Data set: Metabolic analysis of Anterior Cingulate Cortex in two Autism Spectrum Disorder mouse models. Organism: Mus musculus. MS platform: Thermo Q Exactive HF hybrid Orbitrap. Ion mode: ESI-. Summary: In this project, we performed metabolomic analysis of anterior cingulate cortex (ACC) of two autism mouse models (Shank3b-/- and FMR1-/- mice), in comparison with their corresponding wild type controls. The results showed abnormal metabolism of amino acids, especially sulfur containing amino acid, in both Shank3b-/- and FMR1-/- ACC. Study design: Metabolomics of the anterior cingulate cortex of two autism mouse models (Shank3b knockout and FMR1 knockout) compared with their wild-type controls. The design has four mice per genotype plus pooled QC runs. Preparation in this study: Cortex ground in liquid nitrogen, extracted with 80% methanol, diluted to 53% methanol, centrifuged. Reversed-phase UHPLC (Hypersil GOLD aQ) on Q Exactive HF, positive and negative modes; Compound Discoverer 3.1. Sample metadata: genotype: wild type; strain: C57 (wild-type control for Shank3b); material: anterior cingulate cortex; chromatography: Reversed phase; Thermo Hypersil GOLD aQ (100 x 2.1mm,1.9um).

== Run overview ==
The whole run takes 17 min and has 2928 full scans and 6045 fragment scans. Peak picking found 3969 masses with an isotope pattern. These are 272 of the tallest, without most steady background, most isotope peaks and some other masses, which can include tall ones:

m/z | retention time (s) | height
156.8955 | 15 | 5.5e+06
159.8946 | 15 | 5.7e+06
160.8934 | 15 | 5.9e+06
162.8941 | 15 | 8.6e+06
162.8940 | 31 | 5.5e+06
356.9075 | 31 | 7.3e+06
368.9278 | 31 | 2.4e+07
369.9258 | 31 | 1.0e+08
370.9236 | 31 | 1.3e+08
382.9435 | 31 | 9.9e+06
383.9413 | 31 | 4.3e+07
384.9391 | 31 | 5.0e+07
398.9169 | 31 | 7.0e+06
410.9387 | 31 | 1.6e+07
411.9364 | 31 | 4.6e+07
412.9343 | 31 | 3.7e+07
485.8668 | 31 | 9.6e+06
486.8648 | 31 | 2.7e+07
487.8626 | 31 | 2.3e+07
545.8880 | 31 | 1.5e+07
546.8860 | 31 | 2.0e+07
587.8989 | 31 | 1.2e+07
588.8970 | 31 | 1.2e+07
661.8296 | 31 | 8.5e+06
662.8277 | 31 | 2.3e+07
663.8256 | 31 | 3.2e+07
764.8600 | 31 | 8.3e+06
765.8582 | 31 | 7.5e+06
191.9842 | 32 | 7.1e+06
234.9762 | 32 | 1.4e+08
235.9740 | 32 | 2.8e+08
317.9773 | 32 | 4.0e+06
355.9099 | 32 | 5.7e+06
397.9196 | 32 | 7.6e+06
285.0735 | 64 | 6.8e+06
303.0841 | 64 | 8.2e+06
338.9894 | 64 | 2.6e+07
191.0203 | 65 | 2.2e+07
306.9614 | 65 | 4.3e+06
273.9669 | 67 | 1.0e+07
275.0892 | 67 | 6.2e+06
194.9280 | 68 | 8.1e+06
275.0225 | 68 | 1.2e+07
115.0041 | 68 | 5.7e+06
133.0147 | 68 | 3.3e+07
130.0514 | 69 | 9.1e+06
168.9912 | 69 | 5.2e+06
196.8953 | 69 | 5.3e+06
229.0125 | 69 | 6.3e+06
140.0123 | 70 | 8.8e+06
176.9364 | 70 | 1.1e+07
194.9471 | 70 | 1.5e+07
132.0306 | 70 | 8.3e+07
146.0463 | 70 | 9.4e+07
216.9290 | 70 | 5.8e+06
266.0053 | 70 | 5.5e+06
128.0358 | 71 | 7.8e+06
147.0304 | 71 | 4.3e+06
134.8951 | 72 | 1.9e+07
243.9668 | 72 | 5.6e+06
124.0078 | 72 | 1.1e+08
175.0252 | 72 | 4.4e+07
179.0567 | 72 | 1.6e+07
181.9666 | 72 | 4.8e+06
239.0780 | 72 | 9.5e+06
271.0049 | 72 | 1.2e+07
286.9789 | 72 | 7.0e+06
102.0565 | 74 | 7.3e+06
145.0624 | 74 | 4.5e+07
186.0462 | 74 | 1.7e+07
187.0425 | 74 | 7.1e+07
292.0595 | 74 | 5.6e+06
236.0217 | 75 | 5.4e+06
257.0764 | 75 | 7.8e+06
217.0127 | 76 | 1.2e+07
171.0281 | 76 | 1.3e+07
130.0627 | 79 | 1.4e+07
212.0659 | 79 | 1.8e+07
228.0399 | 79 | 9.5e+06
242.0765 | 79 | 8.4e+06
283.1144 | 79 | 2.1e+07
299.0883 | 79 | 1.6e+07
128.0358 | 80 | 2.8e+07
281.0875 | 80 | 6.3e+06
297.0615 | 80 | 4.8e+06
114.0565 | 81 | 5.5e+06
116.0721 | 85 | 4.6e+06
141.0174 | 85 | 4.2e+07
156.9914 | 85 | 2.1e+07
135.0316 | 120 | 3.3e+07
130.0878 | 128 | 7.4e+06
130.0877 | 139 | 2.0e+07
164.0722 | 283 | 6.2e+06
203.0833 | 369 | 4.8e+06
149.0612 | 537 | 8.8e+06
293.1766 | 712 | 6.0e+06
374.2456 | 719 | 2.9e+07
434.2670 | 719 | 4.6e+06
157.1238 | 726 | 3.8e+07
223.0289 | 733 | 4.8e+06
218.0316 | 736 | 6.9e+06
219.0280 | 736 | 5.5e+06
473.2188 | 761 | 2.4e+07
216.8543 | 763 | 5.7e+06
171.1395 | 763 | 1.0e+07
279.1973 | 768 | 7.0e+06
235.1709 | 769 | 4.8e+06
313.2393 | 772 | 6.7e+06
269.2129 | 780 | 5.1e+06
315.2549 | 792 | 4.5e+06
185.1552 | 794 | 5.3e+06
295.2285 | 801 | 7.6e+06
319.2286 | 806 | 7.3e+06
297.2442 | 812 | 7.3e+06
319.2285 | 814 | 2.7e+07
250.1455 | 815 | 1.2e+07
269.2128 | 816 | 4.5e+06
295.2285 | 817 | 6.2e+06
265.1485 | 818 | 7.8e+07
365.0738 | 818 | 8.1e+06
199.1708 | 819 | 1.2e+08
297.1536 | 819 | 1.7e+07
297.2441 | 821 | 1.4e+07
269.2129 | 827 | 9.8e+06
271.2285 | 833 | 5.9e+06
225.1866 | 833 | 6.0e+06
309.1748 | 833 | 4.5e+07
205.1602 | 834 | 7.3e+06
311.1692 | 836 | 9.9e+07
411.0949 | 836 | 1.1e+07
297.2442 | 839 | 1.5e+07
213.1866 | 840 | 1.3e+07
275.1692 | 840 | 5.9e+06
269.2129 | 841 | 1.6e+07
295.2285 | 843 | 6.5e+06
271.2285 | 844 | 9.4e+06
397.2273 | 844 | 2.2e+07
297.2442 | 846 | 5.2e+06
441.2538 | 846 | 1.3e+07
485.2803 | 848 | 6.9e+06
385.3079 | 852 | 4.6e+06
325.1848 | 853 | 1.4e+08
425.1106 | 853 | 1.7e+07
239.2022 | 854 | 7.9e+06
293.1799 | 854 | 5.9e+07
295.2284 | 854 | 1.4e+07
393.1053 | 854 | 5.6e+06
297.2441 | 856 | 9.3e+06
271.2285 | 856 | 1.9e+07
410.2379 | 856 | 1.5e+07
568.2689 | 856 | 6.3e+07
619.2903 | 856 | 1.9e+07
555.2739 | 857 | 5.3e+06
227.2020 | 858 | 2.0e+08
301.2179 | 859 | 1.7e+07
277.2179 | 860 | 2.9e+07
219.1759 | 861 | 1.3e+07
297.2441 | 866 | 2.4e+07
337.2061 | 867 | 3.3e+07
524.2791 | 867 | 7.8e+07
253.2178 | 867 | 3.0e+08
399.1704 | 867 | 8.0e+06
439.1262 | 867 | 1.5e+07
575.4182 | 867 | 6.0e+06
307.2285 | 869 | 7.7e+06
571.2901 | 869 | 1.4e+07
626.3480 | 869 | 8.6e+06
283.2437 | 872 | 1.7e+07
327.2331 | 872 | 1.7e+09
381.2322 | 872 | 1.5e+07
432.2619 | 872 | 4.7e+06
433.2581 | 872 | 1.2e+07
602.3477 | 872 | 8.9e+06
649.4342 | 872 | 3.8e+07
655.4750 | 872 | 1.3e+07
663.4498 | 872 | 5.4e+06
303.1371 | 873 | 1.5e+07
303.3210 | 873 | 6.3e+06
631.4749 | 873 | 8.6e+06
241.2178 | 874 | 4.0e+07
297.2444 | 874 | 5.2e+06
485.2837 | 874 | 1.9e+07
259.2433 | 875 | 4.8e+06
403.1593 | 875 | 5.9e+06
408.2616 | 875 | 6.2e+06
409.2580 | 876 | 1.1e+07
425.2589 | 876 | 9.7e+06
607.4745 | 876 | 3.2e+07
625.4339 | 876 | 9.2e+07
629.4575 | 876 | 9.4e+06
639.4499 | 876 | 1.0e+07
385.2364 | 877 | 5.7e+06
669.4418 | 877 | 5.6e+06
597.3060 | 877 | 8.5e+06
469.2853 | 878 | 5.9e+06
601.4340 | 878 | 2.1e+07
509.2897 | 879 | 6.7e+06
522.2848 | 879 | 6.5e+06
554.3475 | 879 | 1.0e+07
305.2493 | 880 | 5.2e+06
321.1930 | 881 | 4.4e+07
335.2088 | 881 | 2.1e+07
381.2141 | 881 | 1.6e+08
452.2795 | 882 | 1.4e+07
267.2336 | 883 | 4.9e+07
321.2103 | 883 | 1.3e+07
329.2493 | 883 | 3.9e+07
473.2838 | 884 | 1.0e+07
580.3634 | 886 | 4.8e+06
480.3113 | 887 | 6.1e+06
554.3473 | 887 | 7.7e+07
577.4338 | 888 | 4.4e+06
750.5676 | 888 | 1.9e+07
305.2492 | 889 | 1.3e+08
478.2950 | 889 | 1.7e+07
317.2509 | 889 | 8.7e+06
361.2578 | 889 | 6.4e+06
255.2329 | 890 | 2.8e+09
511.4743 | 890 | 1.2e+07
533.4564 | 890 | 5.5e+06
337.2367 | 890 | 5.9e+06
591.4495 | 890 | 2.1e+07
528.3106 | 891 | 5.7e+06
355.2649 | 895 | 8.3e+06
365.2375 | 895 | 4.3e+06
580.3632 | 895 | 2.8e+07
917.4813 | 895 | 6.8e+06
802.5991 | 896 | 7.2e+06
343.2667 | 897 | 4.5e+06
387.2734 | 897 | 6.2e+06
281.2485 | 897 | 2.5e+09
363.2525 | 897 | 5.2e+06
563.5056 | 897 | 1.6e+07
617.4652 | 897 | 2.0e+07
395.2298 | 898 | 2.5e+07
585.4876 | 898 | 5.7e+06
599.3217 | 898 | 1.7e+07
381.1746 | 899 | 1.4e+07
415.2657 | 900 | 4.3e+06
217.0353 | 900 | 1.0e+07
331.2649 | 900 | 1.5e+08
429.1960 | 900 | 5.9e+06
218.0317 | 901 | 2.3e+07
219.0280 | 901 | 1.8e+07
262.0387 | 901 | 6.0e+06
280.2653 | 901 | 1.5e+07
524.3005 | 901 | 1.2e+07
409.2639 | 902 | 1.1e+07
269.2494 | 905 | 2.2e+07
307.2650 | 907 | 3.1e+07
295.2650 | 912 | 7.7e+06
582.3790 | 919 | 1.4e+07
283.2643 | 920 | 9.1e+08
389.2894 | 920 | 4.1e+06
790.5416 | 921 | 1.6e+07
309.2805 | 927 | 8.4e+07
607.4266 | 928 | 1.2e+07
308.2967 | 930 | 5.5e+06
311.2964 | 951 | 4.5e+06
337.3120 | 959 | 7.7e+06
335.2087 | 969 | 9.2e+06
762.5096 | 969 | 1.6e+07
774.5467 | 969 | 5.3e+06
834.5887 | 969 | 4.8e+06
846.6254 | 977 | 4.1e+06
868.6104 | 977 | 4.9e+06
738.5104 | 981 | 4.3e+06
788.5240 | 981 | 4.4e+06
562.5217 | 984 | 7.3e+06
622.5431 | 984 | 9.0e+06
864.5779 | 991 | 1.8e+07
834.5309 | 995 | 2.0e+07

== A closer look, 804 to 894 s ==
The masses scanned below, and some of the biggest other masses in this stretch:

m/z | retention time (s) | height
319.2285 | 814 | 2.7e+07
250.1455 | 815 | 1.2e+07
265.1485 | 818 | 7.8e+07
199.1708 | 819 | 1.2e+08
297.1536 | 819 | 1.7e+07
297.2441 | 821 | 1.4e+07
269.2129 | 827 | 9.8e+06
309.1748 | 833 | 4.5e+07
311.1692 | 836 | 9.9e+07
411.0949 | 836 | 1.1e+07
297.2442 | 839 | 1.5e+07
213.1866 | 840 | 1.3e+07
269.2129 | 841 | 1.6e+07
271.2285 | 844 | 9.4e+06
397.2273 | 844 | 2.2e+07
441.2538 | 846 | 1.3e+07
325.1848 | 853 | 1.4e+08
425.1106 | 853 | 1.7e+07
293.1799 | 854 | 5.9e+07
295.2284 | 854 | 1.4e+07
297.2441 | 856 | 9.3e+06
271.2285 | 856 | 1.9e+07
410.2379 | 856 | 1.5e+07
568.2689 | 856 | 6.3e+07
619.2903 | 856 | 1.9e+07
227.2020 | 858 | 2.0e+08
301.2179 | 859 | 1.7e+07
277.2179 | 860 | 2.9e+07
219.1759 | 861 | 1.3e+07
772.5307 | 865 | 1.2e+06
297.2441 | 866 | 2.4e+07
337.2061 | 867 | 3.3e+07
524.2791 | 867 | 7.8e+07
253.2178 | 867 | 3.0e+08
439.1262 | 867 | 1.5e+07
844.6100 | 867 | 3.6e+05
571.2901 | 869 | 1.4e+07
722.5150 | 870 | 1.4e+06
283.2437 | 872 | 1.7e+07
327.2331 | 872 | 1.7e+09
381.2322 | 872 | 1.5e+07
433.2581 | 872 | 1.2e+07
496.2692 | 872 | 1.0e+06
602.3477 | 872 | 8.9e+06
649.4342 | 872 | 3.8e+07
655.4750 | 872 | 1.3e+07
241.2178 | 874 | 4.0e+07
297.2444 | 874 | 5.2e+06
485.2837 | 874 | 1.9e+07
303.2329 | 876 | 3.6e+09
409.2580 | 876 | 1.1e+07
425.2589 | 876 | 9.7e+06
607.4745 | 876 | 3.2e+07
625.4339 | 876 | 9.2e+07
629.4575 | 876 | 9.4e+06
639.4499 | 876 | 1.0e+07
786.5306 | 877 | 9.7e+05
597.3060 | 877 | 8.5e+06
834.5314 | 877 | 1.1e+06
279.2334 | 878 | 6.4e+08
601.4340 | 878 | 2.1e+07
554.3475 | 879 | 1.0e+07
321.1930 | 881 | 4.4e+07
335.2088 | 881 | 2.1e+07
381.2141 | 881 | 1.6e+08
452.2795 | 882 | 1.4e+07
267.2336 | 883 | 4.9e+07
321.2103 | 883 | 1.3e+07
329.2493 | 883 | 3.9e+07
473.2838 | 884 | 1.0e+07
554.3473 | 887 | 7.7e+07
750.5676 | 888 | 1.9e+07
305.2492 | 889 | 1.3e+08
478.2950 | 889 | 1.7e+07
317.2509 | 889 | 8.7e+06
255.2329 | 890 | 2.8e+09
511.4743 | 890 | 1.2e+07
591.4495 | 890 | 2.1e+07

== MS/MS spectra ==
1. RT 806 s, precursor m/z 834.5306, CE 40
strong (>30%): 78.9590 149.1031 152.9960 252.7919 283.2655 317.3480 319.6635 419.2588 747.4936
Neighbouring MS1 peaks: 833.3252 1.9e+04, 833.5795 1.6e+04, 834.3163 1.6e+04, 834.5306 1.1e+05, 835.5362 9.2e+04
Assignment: Assigned product ions: 283.2655 C18H35O2-, 152.9960 C3H6O5P-, 78.9590 O3P-. Ion C46H77NO10P-, likely [M-H]- of C46H78NO10P; structure open. Likely class: Glycerophospholipids.

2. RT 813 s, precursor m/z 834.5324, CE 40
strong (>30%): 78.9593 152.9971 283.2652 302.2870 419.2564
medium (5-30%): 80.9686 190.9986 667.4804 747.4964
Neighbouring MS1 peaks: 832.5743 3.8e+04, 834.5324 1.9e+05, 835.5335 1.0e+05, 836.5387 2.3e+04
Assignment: Ion C46H77NO10P-, likely [M-H]- of C46H78NO10P; structure open. Likely class: Glycerophospholipids.

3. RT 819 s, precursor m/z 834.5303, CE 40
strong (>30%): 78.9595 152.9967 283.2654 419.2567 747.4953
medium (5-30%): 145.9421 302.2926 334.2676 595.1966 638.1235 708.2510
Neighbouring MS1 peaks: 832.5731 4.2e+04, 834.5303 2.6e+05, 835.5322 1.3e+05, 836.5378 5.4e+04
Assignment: Ion C46H77NO10P-, likely [M-H]- of C46H78NO10P; structure open. Likely class: Glycerophospholipids.

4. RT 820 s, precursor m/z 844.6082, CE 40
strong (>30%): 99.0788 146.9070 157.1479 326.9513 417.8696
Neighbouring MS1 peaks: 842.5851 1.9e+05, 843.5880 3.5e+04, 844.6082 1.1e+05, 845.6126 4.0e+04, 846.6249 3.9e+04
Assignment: Best ion formula, uncertain: C46H87NO10P-. A better scan would help confirm this. Some main peaks are unassigned, so the spectrum may be mixed.

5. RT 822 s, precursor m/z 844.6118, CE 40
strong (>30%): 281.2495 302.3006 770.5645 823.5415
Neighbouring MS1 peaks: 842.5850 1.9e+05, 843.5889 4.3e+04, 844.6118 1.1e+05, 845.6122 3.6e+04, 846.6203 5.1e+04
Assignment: Best ion formula, uncertain: C46H87NO10P-.

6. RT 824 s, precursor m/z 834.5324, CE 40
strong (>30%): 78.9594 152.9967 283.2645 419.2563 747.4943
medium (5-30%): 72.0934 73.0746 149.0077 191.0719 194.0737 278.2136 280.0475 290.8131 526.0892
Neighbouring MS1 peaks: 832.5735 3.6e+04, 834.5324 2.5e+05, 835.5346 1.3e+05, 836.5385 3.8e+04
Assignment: Ion C46H77NO10P-, likely [M-H]- of C46H78NO10P; structure open.

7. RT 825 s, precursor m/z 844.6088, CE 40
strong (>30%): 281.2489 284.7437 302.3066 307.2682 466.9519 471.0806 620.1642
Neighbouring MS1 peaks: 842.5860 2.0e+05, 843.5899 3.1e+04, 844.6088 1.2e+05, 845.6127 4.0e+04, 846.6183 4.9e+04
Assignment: Assigned product ions: 302.3066 C18H40NO2-, 281.2489 C18H33O2-. Best ion formula, uncertain: C46H87NO10P-. Some main peaks are unassigned, so the spectrum may be mixed.

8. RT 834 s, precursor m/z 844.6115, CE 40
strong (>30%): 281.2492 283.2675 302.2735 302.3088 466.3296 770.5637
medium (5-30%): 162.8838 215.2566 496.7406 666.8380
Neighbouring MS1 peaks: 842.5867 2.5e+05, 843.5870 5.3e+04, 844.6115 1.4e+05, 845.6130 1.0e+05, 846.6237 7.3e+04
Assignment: Best ion formula, uncertain: C46H87NO10P-. A better scan would help confirm this.

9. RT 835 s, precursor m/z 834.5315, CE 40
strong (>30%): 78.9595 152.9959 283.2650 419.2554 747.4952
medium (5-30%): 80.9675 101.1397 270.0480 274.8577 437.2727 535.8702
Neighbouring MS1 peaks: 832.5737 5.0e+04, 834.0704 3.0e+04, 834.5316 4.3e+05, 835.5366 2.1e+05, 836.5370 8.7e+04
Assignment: Ion C46H77NO10P-, likely [M-H]- of C46H78NO10P; structure open.

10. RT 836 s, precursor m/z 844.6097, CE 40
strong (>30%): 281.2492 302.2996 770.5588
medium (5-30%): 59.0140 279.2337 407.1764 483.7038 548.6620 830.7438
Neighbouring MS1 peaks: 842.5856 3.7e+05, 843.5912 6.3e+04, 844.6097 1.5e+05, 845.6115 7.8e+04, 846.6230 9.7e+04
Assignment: Peaks explained: 281.2492 C18H33O2-, 59.0140 C2H3O2-. Best ion formula, uncertain: C46H87NO10P-.
Possible structures for C46H88NO10P [M-H]- (probability): 0.11 CCCCCCCCC=CCCCCCCCC(=O)OCC(COP(=O)(O)OCCNCCOCCOC)OC(=O)CCCCCCCC=CCCCCCCCC; 0.89 none of these

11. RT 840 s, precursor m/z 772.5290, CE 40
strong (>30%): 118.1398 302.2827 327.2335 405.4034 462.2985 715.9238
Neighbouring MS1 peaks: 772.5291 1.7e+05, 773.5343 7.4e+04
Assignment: Best ion formula, uncertain: C45H75NO7P-. A better scan would help confirm this.

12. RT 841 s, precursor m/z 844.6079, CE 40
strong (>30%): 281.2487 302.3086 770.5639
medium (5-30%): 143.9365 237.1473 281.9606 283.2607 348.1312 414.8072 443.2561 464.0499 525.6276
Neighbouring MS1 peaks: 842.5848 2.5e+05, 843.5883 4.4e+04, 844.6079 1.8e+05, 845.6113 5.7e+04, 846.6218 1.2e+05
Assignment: Best ion formula, uncertain: C46H87NO10P-.

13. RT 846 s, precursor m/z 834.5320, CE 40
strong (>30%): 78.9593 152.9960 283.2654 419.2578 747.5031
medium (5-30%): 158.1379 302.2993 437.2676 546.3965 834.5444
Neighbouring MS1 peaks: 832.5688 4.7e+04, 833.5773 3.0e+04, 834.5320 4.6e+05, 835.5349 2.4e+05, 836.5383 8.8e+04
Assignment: Assigned product ions: 419.2578 C21H40O6P-, 283.2654 C18H35O2-, 152.9960 C3H6O5P-, 78.9593 O3P-. Ion C46H77NO10P-, likely [M-H]- of C46H78NO10P; structure open.

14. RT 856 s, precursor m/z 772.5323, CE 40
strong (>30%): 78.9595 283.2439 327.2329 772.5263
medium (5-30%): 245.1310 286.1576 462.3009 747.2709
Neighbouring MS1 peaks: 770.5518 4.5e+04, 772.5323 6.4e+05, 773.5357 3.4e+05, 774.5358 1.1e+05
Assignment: Fragments: 327.2329 C22H31O2-, 283.2439 C21H31-, 78.9595 O3P-. Ion C45H75NO7P-, likely [M-H]- of C45H76NO7P; structure open. Likely class: Glycerophospholipids.

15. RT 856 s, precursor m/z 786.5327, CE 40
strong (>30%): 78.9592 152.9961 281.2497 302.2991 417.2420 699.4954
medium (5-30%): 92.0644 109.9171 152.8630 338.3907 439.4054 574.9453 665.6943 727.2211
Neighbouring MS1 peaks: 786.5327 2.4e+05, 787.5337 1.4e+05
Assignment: Assigned product ions: 281.2497 C18H33O2-, 152.9961 C3H6O5P-, 78.9592 O3P-. Fragments are those of a phosphatidylserine. Mass fits PS 18:1_18:1, C42H78NO10P, as [M-H]-.

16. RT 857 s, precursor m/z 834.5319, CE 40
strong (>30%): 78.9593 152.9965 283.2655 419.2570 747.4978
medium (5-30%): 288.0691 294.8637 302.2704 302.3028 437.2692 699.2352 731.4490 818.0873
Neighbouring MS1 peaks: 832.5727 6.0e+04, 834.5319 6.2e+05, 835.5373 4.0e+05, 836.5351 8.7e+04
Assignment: Fragment formulas: 419.2570 C21H40O6P-, 283.2655 C18H35O2-, 78.9593 O3P-. Ion C46H77NO10P-, likely [M-H]- of C46H78NO10P; structure open.

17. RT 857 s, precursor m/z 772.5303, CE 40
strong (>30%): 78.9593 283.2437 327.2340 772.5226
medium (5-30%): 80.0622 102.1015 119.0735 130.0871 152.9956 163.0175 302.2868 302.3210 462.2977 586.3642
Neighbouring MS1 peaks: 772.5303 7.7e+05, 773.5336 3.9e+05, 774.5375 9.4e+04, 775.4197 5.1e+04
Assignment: Ion C45H75NO7P-, likely [M-H]- of C45H76NO7P; structure open.

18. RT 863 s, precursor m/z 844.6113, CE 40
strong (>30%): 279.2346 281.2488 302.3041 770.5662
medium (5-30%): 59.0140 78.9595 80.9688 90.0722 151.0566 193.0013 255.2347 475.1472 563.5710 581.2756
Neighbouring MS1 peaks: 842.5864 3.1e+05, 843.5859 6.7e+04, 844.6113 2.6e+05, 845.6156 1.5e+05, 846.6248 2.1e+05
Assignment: The ion is C46H87NO10P-.

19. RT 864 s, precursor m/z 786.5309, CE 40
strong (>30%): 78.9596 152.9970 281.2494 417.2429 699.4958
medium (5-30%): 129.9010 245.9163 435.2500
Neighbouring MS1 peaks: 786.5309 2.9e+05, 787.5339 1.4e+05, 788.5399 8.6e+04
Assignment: The fragments point to phosphatidylserine: PS 18:1_18:1, C42H78NO10P, [M-H]-. Double-bond positions are not determined.

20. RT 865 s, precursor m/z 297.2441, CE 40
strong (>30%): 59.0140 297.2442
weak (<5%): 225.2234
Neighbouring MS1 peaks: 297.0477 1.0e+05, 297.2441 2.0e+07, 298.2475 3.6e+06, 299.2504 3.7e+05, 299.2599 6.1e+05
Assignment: The ion is C18H33O3-.

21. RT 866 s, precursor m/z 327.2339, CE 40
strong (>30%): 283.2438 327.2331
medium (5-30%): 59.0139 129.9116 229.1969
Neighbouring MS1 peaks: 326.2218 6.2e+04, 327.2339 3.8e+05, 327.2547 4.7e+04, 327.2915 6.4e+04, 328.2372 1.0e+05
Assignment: The ion is C22H31O2-. Possibly formed in the source.

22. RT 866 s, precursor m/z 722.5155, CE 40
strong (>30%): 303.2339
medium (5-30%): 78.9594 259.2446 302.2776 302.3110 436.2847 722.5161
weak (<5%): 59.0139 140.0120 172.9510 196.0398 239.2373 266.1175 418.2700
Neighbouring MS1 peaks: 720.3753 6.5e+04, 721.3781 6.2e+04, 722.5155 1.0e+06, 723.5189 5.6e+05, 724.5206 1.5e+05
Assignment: Ion C41H73NO7P-, likely [M-H]- of C41H74NO7P; structure open.

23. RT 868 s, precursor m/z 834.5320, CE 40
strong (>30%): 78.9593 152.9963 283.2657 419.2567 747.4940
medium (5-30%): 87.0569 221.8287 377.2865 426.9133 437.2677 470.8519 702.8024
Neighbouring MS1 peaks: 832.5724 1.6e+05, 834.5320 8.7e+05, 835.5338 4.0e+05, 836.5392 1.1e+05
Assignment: Fragment formulas: 437.2677 C21H42O7P-, 377.2865 C27H37O-, 283.2657 C18H35O2-, 152.9963 C3H6O5P-, 78.9593 O3P-. Ion C46H77NO10P-, likely [M-H]- of C46H78NO10P; structure open.

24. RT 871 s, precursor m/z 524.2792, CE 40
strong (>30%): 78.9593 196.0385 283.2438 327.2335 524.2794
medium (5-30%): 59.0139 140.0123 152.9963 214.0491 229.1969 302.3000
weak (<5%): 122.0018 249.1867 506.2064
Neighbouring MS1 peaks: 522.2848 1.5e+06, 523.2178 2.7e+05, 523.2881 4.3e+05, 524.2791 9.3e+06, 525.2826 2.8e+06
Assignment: Lipid: LPE 22:6 (C27H44NO7P, [M-H]-). Double-bond position and branching are not determined.

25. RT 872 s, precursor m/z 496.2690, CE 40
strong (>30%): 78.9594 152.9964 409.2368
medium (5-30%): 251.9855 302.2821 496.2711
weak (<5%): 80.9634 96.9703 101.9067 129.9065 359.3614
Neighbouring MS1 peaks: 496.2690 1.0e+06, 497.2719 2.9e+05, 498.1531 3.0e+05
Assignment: The ion is C22H43NO9P-. Likely class: Glycerophospholipids.

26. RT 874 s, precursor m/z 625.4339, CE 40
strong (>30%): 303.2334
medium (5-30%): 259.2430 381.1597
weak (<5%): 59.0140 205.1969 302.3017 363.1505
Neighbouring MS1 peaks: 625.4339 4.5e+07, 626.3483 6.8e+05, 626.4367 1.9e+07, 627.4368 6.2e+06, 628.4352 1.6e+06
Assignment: The ion is best explained as C35H61O9-.

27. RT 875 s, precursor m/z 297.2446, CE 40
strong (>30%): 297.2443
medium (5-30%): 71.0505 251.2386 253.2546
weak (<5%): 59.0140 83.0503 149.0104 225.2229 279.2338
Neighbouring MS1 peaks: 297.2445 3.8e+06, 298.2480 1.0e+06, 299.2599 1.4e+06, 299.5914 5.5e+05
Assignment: The ion is C18H33O3-.

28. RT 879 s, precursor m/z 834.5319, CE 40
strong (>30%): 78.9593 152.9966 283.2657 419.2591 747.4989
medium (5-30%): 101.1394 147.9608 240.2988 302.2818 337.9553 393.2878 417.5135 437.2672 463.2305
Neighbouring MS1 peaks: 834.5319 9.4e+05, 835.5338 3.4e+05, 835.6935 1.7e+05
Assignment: Ion C46H77NO10P-, likely [M-H]- of C46H78NO10P; structure open. Likely class: Glycerophospholipids.

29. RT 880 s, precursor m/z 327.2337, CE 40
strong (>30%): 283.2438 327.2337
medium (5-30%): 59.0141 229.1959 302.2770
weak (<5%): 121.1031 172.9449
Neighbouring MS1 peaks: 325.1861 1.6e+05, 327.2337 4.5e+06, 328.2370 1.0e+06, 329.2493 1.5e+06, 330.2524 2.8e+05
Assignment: Fragments: 283.2438 C21H31-, 229.1959 C17H25-, 121.1031 C9H13-, 59.0141 C2H3O2-. The ion is C22H31O2-. Likely class: Fatty Acyls. Possibly formed in the source.

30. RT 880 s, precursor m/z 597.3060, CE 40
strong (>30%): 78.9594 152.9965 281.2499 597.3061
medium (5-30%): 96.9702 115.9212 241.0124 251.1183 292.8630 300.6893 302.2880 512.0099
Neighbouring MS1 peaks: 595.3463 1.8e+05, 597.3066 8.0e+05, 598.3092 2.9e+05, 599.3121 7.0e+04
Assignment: [M-H]- of LPI 18:1, C27H51O12P (rule-based lipid annotation).

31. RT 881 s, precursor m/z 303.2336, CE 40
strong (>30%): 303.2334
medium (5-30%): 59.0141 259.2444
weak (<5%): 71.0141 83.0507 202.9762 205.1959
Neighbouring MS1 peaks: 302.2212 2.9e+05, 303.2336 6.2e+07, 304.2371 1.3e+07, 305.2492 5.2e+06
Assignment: Assigned product ions: 259.2444 C19H31-, 205.1959 C15H25-, 83.0507 C5H7O-, 59.0141 C2H3O2-. Ion C20H31O2-, likely [M-H]- of C20H32O2; structure open.

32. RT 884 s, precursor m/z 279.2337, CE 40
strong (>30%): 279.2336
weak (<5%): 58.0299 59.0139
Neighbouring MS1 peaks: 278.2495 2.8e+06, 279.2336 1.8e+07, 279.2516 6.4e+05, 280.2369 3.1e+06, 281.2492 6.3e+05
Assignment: The ion is C18H31O2-. Another ion of the same compound would help confirm this.

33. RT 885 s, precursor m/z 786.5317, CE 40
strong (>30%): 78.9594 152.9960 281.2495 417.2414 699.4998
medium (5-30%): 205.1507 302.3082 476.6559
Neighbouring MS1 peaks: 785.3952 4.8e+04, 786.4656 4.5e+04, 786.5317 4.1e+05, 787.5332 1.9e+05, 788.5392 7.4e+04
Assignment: [M-H]- of PS 18:1_18:1, C42H78NO10P (rule-based lipid annotation).

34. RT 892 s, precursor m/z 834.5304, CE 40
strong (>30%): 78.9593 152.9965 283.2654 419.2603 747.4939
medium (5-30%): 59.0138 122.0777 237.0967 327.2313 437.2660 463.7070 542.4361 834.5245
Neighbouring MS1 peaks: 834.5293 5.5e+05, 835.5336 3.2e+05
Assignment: Fragments: 419.2603 C28H35O3-, 283.2654 C18H35O2-, 152.9965 C3H6O5P-, 78.9593 O3P-. Ion C46H77NO10P-, likely [M-H]- of C46H78NO10P; structure open. Likely class: Glycerophospholipids.

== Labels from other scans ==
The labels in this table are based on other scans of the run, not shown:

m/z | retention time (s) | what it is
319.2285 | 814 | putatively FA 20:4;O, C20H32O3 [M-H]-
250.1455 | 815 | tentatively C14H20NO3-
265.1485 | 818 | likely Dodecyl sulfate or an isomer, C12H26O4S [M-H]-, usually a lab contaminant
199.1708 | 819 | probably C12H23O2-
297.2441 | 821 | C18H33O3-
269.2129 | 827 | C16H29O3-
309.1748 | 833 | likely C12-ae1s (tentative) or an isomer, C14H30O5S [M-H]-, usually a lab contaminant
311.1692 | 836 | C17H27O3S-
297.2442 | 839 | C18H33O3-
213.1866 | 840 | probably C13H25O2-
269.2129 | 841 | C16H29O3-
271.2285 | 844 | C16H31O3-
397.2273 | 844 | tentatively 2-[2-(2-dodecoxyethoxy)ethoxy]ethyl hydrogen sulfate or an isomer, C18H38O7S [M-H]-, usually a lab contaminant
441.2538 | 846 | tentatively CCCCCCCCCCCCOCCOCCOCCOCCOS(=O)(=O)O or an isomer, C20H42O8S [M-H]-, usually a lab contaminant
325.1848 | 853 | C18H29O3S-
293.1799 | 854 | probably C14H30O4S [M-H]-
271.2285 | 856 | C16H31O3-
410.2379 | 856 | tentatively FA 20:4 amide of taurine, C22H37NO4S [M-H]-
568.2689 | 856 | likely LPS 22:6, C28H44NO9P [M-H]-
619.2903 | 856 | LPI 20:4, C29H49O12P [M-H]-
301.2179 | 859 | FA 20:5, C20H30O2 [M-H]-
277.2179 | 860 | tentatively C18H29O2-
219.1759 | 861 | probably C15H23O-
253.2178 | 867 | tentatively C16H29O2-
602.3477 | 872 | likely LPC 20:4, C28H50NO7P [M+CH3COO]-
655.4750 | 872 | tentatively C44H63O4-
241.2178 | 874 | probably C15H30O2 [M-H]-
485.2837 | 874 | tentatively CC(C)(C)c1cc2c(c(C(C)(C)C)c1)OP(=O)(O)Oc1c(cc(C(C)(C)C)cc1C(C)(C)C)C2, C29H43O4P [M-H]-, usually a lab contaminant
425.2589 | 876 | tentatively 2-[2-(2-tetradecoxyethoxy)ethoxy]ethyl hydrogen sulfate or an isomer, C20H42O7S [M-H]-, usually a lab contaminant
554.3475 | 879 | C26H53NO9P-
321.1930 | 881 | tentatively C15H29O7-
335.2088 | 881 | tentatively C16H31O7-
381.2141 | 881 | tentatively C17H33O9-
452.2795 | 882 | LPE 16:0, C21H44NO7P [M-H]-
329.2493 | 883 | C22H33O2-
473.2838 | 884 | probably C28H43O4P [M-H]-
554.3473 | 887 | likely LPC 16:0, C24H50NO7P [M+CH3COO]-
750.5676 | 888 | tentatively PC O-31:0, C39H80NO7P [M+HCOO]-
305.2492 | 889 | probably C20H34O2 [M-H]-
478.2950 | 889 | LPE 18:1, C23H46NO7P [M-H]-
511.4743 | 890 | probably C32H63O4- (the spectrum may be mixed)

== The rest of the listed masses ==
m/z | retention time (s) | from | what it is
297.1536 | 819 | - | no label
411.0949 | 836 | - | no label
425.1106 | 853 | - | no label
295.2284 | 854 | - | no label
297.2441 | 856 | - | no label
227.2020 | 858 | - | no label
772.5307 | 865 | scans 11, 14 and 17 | probably C45H76NO7P [M-H]-
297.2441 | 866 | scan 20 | C18H33O3-
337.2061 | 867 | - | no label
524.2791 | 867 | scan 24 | LPE 22:6, C27H44NO7P [M-H]-
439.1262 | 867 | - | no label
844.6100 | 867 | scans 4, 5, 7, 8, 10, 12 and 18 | tentatively C46H87NO10P- (the spectrum may be mixed)
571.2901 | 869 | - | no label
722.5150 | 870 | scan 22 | probably C41H74NO7P [M-H]-
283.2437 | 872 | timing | probably an in-source fragment of the molecule that gives 327.2331 (C22H31O2-)
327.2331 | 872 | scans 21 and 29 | C22H31O2-
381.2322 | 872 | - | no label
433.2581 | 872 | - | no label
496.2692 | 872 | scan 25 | C22H43NO9P-
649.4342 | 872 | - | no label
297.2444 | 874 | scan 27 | C18H33O3-
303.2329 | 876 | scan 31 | probably C20H32O2 [M-H]-
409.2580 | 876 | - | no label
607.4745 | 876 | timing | probably [2M-H]- of the molecule that gives 303.2329 (C20H32O2)
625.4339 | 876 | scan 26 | C35H61O9-
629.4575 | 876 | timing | probably [2M+Na-2H]- of the molecule that gives 303.2329 (C20H32O2)
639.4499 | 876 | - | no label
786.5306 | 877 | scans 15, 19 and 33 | PS 18:1_18:1, C42H78NO10P [M-H]-
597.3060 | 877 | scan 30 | LPI 18:1, C27H51O12P [M-H]-
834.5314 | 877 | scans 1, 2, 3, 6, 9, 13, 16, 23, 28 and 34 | probably C46H78NO10P [M-H]-
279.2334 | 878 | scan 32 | probably C18H31O2-
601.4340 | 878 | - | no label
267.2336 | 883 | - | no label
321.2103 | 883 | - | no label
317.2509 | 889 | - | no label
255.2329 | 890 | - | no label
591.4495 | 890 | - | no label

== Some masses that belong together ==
- At 876 s, 3 masses probably come from one molecule, C20H32O2: 303.2329 [M-H]-, 607.4745 [2M-H]- and 629.4575 [2M+Na-2H]-.